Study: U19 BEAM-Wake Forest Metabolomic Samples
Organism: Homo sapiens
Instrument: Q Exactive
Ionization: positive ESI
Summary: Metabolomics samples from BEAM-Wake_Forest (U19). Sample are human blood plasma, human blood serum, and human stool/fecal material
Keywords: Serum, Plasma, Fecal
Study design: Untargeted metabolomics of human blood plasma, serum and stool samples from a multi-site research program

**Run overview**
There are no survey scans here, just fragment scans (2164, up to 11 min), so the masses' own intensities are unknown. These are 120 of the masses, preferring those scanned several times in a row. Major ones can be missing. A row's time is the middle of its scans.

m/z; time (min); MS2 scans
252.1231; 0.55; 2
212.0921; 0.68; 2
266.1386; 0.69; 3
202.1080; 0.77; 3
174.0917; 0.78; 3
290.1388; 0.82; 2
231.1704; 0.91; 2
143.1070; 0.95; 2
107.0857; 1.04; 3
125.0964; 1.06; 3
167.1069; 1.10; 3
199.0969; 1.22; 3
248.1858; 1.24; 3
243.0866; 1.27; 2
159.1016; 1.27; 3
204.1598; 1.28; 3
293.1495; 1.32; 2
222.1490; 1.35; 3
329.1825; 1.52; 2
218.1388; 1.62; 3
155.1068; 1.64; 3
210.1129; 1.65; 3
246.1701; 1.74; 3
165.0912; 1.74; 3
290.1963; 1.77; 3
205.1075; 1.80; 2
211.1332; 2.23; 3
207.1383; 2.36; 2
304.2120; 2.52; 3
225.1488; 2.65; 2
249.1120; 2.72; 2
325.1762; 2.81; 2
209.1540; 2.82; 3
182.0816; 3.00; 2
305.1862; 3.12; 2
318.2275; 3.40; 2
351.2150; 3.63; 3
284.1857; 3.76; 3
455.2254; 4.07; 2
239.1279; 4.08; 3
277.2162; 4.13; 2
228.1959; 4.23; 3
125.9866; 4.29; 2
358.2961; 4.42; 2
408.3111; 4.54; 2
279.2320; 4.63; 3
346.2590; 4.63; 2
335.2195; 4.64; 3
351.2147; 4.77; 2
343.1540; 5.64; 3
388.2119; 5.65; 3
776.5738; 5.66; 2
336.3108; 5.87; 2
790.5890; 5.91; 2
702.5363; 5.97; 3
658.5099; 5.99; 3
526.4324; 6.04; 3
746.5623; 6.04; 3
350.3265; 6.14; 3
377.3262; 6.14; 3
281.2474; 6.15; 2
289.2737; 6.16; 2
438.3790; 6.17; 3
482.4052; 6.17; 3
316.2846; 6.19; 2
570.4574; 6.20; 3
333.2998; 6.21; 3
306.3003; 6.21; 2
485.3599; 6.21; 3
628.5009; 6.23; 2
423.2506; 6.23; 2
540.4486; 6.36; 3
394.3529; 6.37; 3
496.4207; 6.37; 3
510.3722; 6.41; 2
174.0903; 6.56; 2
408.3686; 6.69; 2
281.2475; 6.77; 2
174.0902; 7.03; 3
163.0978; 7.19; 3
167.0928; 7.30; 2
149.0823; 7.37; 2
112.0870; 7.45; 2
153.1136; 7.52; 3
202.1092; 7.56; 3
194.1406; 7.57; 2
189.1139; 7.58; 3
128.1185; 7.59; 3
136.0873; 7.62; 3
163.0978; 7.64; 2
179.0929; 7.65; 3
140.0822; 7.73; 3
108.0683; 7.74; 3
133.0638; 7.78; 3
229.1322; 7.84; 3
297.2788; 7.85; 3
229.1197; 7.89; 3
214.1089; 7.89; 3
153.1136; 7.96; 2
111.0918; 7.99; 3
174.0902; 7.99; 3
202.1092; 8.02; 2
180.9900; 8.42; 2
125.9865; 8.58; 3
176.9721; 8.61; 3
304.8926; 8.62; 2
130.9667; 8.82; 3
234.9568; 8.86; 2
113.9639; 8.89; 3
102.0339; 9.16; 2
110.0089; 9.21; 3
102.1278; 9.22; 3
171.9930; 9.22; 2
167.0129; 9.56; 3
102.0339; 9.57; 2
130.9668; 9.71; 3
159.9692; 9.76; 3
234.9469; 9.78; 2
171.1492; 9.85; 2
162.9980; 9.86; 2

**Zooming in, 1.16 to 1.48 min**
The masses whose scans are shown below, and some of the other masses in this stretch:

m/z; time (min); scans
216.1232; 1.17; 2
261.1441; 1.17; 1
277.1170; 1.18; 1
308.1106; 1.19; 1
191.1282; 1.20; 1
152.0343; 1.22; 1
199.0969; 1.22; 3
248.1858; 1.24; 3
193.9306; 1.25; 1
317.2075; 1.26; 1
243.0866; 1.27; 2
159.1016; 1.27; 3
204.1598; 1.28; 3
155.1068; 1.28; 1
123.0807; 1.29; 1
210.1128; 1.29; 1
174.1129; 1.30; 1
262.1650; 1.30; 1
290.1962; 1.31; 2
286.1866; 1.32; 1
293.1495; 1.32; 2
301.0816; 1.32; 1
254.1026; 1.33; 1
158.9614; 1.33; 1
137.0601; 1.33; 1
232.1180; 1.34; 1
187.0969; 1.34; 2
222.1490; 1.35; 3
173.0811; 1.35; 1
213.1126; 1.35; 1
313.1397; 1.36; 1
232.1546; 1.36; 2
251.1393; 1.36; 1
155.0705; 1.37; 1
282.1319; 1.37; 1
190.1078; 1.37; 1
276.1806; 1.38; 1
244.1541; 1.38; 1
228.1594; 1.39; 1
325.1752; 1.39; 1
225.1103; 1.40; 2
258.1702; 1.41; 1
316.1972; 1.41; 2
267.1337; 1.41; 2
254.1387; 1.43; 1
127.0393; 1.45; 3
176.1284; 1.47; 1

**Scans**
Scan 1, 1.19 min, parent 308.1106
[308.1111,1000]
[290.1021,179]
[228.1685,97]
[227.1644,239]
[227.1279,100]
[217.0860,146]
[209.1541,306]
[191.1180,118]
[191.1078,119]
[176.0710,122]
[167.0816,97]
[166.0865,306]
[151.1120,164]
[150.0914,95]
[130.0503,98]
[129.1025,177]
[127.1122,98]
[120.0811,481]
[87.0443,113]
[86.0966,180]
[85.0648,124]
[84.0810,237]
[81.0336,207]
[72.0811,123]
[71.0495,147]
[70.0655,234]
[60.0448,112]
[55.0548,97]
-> By mass alone: 167.0816 C8H11N2O2+, 151.1120 C10H15O+, 150.0914 C9H12NO+, 130.0503 C5H8NO3+, 129.1025 C6H13N2O+, 127.1122 C8H15O+, 120.0811 C8H10N+, 87.0443 C4H7O2+, 86.0966 C5H12N+, 85.0648 C5H9O+, 84.0810 C5H10N+, 81.0336 C5H5O+, 72.0811 C4H10N+, 71.0495 C4H7O+, 70.0655 C4H8N+, 60.0448 C2H6NO+, 55.0548 C4H7+. Often a marker: 120.0811 (phenylalanine immonium), 86.0966 (leucine or isoleucine immonium), 84.0810 (lysine or pipecolate immonium); isomers are possible. No formula scored well. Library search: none.

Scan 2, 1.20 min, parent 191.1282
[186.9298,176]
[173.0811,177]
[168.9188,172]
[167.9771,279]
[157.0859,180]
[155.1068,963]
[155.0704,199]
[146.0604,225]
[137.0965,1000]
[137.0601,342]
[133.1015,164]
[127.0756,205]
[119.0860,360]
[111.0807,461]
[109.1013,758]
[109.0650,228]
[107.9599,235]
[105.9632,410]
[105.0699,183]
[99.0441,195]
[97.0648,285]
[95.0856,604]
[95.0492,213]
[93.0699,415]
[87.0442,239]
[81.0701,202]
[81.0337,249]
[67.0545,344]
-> Ion formula probably C9H19O4+. Another ion of the same compound would help confirm this. (p = 0.88).
Assigned peaks: 67.0545 C5H7+ | 81.0337 C5H5O+ | 81.0701 C6H9+ | 87.0442 C4H7O2+ (C5H12O2 lost) | 93.0699 C7H9+ | 95.0492 C6H7O+ | 95.0856 C7H11+ | 97.0648 C6H9O+ | 99.0441 C5H7O2+ | 105.0699 C8H9+ | 109.0650 C7H9O+ | 109.1013 C8H13+ | 111.0807 C7H11O+ | 119.0860 C9H11+ | 127.0756 C7H11O2+ | 137.0965 C9H13O+ (3 H2O lost) | 155.1068 C9H15O2+ (2 H2O lost) | 157.0859 C8H13O3+

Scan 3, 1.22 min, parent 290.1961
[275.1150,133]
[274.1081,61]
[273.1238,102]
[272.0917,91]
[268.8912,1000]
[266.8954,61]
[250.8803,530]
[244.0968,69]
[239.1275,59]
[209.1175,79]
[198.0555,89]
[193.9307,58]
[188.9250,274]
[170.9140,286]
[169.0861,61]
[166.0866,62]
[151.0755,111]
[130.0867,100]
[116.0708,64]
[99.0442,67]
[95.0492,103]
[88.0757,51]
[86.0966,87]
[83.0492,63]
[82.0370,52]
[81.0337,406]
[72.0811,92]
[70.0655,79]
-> Ion formula probably C14H28NO5+. This scan alone may not settle the call.

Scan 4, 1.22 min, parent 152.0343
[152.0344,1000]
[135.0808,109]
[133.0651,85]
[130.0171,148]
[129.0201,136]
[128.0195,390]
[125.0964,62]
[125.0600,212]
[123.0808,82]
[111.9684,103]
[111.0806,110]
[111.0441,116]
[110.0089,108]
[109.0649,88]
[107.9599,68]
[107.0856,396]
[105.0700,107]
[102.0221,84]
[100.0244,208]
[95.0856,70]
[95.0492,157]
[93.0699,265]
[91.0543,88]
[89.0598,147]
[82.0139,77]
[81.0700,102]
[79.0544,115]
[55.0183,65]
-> By mass alone: 89.0598 C4H9O2+, 55.0183 C3H3O+. Often a marker: 89.0598 (polyethylene glycol unit); isomers are possible. No formula scored well. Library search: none.

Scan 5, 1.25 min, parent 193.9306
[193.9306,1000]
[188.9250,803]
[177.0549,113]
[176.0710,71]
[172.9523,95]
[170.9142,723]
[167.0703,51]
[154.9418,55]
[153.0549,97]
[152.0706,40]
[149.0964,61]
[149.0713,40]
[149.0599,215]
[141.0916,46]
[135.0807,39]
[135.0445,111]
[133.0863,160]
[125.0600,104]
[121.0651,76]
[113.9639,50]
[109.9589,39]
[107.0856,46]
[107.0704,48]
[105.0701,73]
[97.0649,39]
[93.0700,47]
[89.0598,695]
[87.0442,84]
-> No formula scored well. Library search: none.

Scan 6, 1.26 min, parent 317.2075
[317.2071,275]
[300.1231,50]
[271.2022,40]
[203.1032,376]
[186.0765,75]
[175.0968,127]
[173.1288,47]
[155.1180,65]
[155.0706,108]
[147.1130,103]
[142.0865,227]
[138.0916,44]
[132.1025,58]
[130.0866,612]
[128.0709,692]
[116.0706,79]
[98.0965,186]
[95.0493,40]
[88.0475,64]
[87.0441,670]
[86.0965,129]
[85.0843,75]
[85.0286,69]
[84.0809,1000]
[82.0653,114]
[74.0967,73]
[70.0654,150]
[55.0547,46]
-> Likely formula C15H28N2O5 ([M+H]+, ion C15H29N2O5+). (p = 0.83). Likely class: Carboxylic acids and derivatives.
Assigned peaks: 55.0547 C4H7+ | 70.0654 C4H8N+ | 74.0967 C4H12N+ | 82.0653 C5H8N+ | 84.0809 C5H10N+ | 85.0286 C4H5O2+ | 86.0965 C5H12N+ | 87.0441 C4H7O2+ | 95.0493 C6H7O+ | 98.0965 C6H12N+ | 116.0706 C5H10NO2+ | 128.0709 C6H10NO2+ (C9H19NO3 lost) | 130.0866 C6H12NO2+ (C9H17NO3 lost) | 132.1025 C6H14NO2+ (C9H15NO3 lost) | 138.0916 C8H12NO+ (C7H17NO4 lost) | 142.0865 C7H12NO2+ (C8H17NO3 lost) | 147.1130 C6H15N2O2+ (C9H14O3 lost) | 155.0706 C8H11O3+ (C7H18N2O2 lost) | 155.1180 C8H15N2O+ (C7H14O4 lost) | 173.1288 C8H17N2O2+ (C7H12O3 lost) | 175.0968 C8H15O4+ (C7H14N2O lost) | 186.0765 C8H12NO4+ (C7H17NO lost) | 203.1032 C8H15N2O4+ (C7H14O lost) | 317.2071 precursor

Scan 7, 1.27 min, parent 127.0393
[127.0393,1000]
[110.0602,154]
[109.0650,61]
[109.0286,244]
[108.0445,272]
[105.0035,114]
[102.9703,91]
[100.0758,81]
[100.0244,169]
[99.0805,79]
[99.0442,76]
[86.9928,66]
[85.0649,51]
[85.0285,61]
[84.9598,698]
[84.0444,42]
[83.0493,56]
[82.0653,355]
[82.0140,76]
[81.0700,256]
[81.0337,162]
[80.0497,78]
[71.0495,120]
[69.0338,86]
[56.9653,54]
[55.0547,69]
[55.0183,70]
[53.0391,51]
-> Ion formula probably C6H7O3+. This scan alone may not settle the call. Much of the strong signal is not assigned to this ion.

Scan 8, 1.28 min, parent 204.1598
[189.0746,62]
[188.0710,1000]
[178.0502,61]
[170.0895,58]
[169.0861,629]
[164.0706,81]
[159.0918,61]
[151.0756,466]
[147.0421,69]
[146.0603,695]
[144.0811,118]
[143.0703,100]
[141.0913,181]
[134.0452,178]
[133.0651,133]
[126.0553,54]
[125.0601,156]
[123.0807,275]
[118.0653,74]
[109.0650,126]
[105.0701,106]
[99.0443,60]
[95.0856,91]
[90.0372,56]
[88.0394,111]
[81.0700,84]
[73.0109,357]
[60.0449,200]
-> Ion formula probably C10H22NO3+. This scan alone may not settle the call. Much of the strong signal is not assigned to this ion.

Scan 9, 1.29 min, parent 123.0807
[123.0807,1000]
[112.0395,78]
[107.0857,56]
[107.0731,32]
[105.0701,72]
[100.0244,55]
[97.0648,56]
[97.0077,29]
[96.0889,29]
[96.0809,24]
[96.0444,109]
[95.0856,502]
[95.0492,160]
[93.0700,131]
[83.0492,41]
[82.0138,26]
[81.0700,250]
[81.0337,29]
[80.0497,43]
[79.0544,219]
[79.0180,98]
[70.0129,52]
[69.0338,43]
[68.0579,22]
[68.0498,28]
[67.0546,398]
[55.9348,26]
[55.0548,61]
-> Likely formula C8H10O ([M+H]+, ion C8H11O+). (p = 0.83).
Assigned peaks: 55.0548 C4H7+ (C4H4O lost) | 67.0546 C5H7+ (C3H4O lost) | 69.0338 C4H5O+ (C4H6 lost) | 79.0180 C5H3O+ (C3H8 lost) | 79.0544 C6H7+ (C2H4O lost) | 81.0337 C5H5O+ (C3H6 lost) | 81.0700 C6H9+ (C2H2O lost) | 83.0492 C5H7O+ (C3H4 lost) | 93.0700 C7H9+ (CH2O lost) | 95.0492 C6H7O+ (C2H4 lost) | 95.0856 C7H11+ (CO lost) | 97.0648 C6H9O+ (C2H2 lost) | 105.0701 C8H9+ (H2O lost) | 123.0807 precursor

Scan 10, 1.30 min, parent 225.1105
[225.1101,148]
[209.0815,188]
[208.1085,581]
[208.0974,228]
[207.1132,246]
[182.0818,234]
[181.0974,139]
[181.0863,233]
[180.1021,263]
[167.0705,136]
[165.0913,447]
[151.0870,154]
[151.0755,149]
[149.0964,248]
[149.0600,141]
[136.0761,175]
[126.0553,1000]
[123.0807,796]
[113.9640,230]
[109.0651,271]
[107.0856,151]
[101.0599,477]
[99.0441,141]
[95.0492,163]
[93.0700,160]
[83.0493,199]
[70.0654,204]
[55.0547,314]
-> By mass alone: 151.0870 C8H11N2O+, 149.0964 C10H13O+, 123.0807 C8H11O+, 109.0651 C7H9O+, 107.0856 C8H11+, 101.0599 C5H9O2+, 99.0441 C5H7O2+, 95.0492 C6H7O+, 93.0700 C7H9+, 83.0493 C5H7O+, 70.0654 C4H8N+, 55.0547 C4H7+. Often a marker: 70.0654 (proline immonium); isomers are possible. No formula scored well. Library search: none.

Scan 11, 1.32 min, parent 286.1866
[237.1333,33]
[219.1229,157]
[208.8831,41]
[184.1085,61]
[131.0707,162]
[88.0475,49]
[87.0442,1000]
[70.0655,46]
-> Ion formula probably C11H28NO7+. (p = 0.71).
Possible structures for C11H24O7 [M+NH4]+ (probability): COC(O)COCCOCCOCCOCCO 15% | something else 85%
Assigned peaks: 87.0442 C4H7O2+ | 131.0707 C6H11O3+ | 219.1229 C10H19O5+

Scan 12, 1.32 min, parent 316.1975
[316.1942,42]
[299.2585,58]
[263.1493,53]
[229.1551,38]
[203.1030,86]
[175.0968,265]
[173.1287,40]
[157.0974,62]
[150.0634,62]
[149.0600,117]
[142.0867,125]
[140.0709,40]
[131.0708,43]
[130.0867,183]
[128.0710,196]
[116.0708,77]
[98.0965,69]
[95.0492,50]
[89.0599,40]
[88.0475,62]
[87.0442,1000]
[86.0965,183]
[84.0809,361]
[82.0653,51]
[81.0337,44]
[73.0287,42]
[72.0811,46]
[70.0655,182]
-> By mass alone: 157.0974 C7H13N2O2+, 116.0708 C5H10NO2+, 98.0965 C6H12N+, 87.0442 C4H7O2+, 86.0965 C5H12N+, 84.0809 C5H10N+, 82.0653 C5H8N+, 70.0655 C4H8N+. Often a marker: 86.0965 (leucine or isoleucine immonium), 84.0809 (lysine or pipecolate immonium), 70.0655 (proline immonium); isomers are possible. Formula candidates: C13H26N5O4+ 0.11. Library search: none.

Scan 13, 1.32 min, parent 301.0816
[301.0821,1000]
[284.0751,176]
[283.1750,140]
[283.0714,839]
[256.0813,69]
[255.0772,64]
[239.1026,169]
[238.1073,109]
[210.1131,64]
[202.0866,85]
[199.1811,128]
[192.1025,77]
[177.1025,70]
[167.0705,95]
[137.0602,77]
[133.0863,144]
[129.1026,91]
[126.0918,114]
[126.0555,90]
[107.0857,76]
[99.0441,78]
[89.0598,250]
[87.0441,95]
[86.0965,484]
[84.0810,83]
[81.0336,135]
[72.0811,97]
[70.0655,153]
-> Ion formula probably C15H13N2O5+.

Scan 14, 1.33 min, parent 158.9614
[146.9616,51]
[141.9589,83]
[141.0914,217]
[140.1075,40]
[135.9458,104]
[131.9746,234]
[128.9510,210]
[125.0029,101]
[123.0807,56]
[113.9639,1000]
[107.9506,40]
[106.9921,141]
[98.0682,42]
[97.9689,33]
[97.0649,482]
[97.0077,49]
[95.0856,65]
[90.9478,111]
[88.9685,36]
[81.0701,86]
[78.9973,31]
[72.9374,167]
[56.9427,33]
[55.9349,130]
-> Likely salt cluster ion. (p = 0.80)

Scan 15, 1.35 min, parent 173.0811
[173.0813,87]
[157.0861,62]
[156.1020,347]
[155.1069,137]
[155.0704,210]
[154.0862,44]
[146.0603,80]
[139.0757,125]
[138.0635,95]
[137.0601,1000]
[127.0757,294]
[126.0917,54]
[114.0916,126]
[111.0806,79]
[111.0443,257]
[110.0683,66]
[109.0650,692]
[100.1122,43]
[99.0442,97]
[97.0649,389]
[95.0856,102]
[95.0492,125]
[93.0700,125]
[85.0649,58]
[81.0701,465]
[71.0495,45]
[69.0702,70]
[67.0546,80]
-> Likely formula C8H12O4 ([M+H]+, ion C8H13O4+). (p = 0.79).
Assigned peaks: 67.0546 C5H7+ (C3H6O4 lost) | 69.0702 C5H9+ (C3H4O4 lost) | 71.0495 C4H7O+ (C4H6O3 lost) | 81.0701 C6H9+ (C2H4O4 lost) | 85.0649 C5H9O+ (C3H4O3 lost) | 93.0700 C7H9+ (CH4O4 lost) | 95.0492 C6H7O+ (C2H6O3 lost) | 95.0856 C7H11+ (CH2O4 lost) | 97.0649 C6H9O+ (C2H4O3 lost) | 99.0442 C5H7O2+ (C3H6O2 lost) | 109.0650 C7H9O+ (CH2O2 + H2O lost) | 111.0443 C6H7O2+ (C2H6O2 lost) | 111.0806 C7H11O+ (CH2O3 lost) | 127.0757 C7H11O2+ (CH2O2 lost) | 137.0601 C8H9O2+ (2 H2O lost) | 155.0704 C8H11O3+ (H2O lost) | 173.0813 precursor

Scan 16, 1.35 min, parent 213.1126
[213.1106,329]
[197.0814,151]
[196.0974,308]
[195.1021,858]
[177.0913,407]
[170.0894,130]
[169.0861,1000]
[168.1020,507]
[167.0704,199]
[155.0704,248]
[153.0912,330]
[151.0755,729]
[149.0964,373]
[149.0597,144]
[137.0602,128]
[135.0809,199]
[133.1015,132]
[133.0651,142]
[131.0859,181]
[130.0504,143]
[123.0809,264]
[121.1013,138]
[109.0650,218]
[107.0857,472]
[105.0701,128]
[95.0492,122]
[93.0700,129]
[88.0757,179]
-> Losses from the precursor: H2O to 195.1021, 2 H2O to 177.0913, C2H4O2 to 153.0912, CH2O2 + H2O to 149.0964. By mass alone: 155.0704 C8H11O3+, 149.0964 C10H13O+, 137.0602 C8H9O2+, 135.0809 C9H11O+, 133.1015 C10H13+, 123.0809 C8H11O+, 121.1013 C9H13+, 109.0650 C7H9O+, 107.0857 C8H11+, 105.0701 C8H9+, 95.0492 C6H7O+, 93.0700 C7H9+, 88.0757 C4H10NO+. No formula scored well. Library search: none.

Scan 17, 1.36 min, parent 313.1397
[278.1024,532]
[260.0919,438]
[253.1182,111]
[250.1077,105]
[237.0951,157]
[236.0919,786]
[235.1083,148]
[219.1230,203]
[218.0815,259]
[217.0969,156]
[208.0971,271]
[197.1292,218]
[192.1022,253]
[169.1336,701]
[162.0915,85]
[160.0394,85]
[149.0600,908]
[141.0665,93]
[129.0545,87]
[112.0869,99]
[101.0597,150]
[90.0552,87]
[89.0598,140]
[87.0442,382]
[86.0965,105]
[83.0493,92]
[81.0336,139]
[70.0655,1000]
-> Likely formula C14H17NO6 ([M+NH4]+, ion C14H21N2O6+). (p = 0.75).
Assigned peaks: 70.0655 C4H8N+ | 81.0336 C5H5O+ | 83.0493 C5H7O+ | 86.0965 C5H12N+ | 87.0442 C4H7O2+ | 89.0598 C4H9O2+ | 90.0552 C3H8NO2+ | 101.0597 C5H9O2+ | 129.0545 C6H9O3+ (C8H12N2O3 lost) | 141.0665 C6H9N2O2+ (C8H12O4 lost) | 149.0600 C9H9O2+ (C5H12N2O4 lost) | 160.0394 C9H6NO2+ | 162.0915 C10H12NO+ (C4H9NO5 lost) | 169.1336 C9H17N2O+ (C5H4O5 lost) | 192.1022 C11H14NO2+ (C3H7NO4 lost) | 197.1292 C10H17N2O2+ (C4H4O4 lost) | 208.0971 C11H14NO3+ (C3H7NO3 lost) | 217.0969 C12H13N2O2+ | 218.0815 C12H12NO3+ | 219.1230 C10H19O5+ (C4H2N2O lost) | 235.1083 C12H15N2O3+ (C2H6O3 lost) | 236.0919 C12H14NO4+ (C2H7NO2 lost) | 250.1077 C13H16NO4+ (CH5NO2 lost) | 253.1182 C12H17N2O4+ (C2H4O2 lost) | 260.0919 C14H14NO4+ (2 H2O + NH3 lost) | 278.1024 C14H16NO5+ (H2O + NH3 lost)

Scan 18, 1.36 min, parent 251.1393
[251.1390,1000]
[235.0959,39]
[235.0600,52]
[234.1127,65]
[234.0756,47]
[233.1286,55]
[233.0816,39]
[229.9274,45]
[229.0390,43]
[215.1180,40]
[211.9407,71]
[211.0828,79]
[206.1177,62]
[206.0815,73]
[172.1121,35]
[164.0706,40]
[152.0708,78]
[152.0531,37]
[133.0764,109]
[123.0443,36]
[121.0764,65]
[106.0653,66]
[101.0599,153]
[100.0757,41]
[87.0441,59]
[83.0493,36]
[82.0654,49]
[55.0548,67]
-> Ion formula probably C13H19N2O3+. (p = 0.83).
Assigned peaks: 55.0548 C4H7+ (C9H12N2O3 lost) | 82.0654 C5H8N+ (C8H11NO3 lost) | 83.0493 C5H7O+ (C8H12N2O2 lost) | 87.0441 C4H7O2+ (C9H12N2O lost) | 100.0757 C5H10NO+ (C8H9NO2 lost) | 101.0599 C5H9O2+ (C8H10N2O lost) | 106.0653 C7H8N+ (C6H11NO3 lost) | 121.0764 C7H9N2+ (C6H10O3 lost) | 123.0443 C7H7O2+ (C6H12N2O lost) | 133.0764 C8H9N2+ (C5H10O3 lost) | 152.0708 C8H10NO2+ (C5H9NO lost) | 164.0706 C9H10NO2+ (C4H9NO lost) | 172.1121 C12H14N+ (CH5NO3 lost) | 206.0815 C11H12NO3+ (C2H7N lost) | 206.1177 C12H16NO2+ (CH3NO lost) | 215.1180 C13H15N2O+ (2 H2O lost) | 233.1286 C13H17N2O2+ (H2O lost) | 234.1127 C13H16NO3+ (NH3 lost) | 251.1390 precursor

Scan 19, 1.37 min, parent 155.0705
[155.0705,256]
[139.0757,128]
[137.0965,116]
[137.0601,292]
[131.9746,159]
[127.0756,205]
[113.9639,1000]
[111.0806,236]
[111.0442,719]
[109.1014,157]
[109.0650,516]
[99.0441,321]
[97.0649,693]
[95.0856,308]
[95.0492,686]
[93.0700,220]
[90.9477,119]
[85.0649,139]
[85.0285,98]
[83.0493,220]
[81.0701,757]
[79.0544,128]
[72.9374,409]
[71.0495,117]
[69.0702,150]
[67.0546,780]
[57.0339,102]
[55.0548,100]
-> Elutes with scan 15, and together they fit one molecule, C8H12O4, as [M+H]+ there and [M+H-H2O]+ here. So this ion is probably C8H11O3+.
Assigned peaks: 55.0548 C4H7+ (C4H4O3 lost) | 57.0339 C3H5O+ (C5H6O2 lost) | 67.0546 C5H7+ (C3H4O3 lost) | 69.0702 C5H9+ (C3H2O3 lost) | 71.0495 C4H7O+ (C4H4O2 lost) | 79.0544 C6H7+ (C2H4O3 lost) | 81.0701 C6H9+ (C2H2O3 lost) | 83.0493 C5H7O+ (C3H4O2 lost) | 85.0285 C4H5O2+ (C4H6O lost) | 85.0649 C5H9O+ (C3H2O2 lost) | 93.0700 C7H9+ (CH2O3 lost) | 95.0492 C6H7O+ (C2H4O2 lost) | 97.0649 C6H9O+ (C2H2O2 lost) | 99.0441 C5H7O2+ (C3H4O lost) | 109.0650 C7H9O+ (CH2O2 lost) | 111.0442 C6H7O2+ (C2H4O lost) | 111.0806 C7H11O+ (CO2 lost) | 127.0756 C7H11O2+ (CO lost) | 137.0601 C8H9O2+ (H2O lost) | 155.0705 precursor

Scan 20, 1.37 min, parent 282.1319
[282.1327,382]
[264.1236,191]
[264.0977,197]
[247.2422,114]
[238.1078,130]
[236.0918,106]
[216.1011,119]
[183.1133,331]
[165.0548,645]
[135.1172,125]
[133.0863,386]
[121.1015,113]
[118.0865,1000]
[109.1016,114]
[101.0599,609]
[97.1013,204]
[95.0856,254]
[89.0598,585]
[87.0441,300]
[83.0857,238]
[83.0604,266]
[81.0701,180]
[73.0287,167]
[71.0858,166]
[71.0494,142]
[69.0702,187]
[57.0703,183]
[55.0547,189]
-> By mass alone: 133.0863 C6H13O3+, 121.1015 C9H13+, 118.0865 C5H12NO2+, 109.1016 C8H13+, 101.0599 C5H9O2+, 97.1013 C7H13+, 95.0856 C7H11+, 89.0598 C4H9O2+, 87.0441 C4H7O2+, 83.0857 C6H11+, 83.0604 C4H7N2+, 81.0701 C6H9+, 73.0287 C3H5O2+, 71.0858 C5H11+, 71.0494 C4H7O+, 69.0702 C5H9+, 57.0703 C4H9+, 55.0547 C4H7+. Often a marker: 133.0863 (polyethylene glycol unit), 89.0598 (polyethylene glycol unit); isomers are possible. No formula scored well. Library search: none.

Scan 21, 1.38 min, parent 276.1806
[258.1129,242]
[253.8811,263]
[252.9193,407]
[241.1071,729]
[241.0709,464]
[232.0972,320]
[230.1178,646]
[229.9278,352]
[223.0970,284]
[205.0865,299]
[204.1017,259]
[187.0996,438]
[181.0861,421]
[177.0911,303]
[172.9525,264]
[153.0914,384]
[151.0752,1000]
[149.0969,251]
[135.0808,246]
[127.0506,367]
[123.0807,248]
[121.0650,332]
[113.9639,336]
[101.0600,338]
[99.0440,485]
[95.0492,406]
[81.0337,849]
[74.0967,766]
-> Ion formula probably C13H26NO5+. (p = 0.80).
Assigned peaks: 74.0967 C4H12N+ | 81.0337 C5H5O+ | 95.0492 C6H7O+ | 99.0440 C5H7O2+ (C8H19NO3 lost) | 101.0600 C5H9O2+ (C8H17NO3 lost) | 121.0650 C8H9O+ | 123.0807 C8H11O+ | 135.0808 C9H11O+ | 149.0969 C10H13O+ | 151.0752 C9H11O2+ | 177.0911 C11H13O2+ | 181.0861 C10H13O3+

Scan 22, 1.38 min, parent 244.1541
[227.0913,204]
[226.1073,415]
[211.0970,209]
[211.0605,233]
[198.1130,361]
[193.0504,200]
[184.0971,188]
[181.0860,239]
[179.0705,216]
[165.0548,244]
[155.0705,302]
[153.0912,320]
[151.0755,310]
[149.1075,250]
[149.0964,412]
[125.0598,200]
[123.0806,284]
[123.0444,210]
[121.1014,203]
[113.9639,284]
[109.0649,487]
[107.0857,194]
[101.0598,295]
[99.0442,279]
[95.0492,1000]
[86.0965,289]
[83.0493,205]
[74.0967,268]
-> Ion formula probably C12H22NO4+. (p = 0.88).
Assigned peaks: 83.0493 C5H7O+ (C7H15NO3 lost) | 95.0492 C6H7O+ (C6H15NO3 lost) | 99.0442 C5H7O2+ (C7H15NO2 lost) | 101.0598 C5H9O2+ (C7H13NO2 lost) | 107.0857 C8H11+ (C4H11NO4 lost) | 109.0649 C7H9O+ (C5H13NO3 lost) | 121.1014 C9H13+ (C3H9NO4 lost) | 123.0444 C7H7O2+ | 123.0806 C8H11O+ (C4H11NO3 lost) | 125.0598 C7H9O2+ (C5H13NO2 lost) | 149.0964 C10H13O+ | 151.0755 C9H11O2+ | 153.0912 C9H13O2+ (C3H9NO2 lost) | 155.0705 C8H11O3+ (C4H11NO lost) | 181.0860 C10H13O3+ | 184.0971 C9H14NO3+ (C3H8O lost) | 198.1130 C10H16NO3+ (C2H6O lost)

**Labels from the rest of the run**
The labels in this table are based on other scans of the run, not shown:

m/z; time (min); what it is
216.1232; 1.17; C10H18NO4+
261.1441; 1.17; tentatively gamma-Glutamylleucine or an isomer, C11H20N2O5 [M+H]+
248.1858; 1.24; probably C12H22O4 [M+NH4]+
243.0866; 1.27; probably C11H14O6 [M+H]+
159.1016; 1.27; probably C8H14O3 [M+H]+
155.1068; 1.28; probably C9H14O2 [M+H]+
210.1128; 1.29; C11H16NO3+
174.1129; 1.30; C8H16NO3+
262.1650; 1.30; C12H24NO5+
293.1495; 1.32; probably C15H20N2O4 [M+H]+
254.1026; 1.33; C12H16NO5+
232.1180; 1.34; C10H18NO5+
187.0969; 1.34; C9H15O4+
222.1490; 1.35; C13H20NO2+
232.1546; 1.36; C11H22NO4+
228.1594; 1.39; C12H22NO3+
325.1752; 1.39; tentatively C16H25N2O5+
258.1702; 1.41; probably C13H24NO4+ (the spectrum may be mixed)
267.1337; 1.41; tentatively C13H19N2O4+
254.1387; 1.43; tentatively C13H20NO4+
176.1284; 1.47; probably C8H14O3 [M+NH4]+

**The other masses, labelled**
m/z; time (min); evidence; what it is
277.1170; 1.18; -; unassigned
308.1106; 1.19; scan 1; unassigned
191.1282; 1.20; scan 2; tentatively C9H19O4+
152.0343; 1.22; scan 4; unassigned
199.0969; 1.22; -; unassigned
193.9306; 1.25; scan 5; unassigned
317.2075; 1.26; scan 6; probably C15H28N2O5 [M+H]+
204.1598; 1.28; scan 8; tentatively C10H22NO3+ (the spectrum may be mixed)
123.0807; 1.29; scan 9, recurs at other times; probably C8H10O [M+H]+ (perhaps background, or a peak's tail)
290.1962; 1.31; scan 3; tentatively C14H28NO5+
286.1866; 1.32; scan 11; tentatively C11H28NO7+
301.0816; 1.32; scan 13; tentatively C15H13N2O5+
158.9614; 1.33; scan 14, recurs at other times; probably a salt cluster ion (perhaps background, or a peak's tail)
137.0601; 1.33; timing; probably [M+H-2H2O]+ of the molecule that gives 173.0811 (C8H12O4)
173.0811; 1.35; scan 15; probably C8H12O4 [M+H]+
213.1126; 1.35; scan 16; unassigned
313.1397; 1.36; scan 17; probably C14H17NO6 [M+NH4]+
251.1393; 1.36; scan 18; tentatively C13H19N2O3+
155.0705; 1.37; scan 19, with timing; probably [M+H-H2O]+ of the molecule that gives 173.0811 (C8H12O4)
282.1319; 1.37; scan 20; unassigned
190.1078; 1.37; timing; probably [M+NH4]+ of the molecule that gives 173.0811 (C8H12O4)
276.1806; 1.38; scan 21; tentatively C13H26NO5+
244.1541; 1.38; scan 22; tentatively C12H22NO4+
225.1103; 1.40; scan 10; unassigned
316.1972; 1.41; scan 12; unassigned
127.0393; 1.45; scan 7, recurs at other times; tentatively C6H7O3+ (the spectrum may be mixed) (perhaps background, or a peak's tail)

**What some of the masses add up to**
- At 1.35 min, 4 masses probably come from one molecule, C8H12O4: 173.0811 [M+H]+, 190.1078 [M+NH4]+, 155.0705 [M+H-H2O]+ and 137.0601 [M+H-2H2O]+.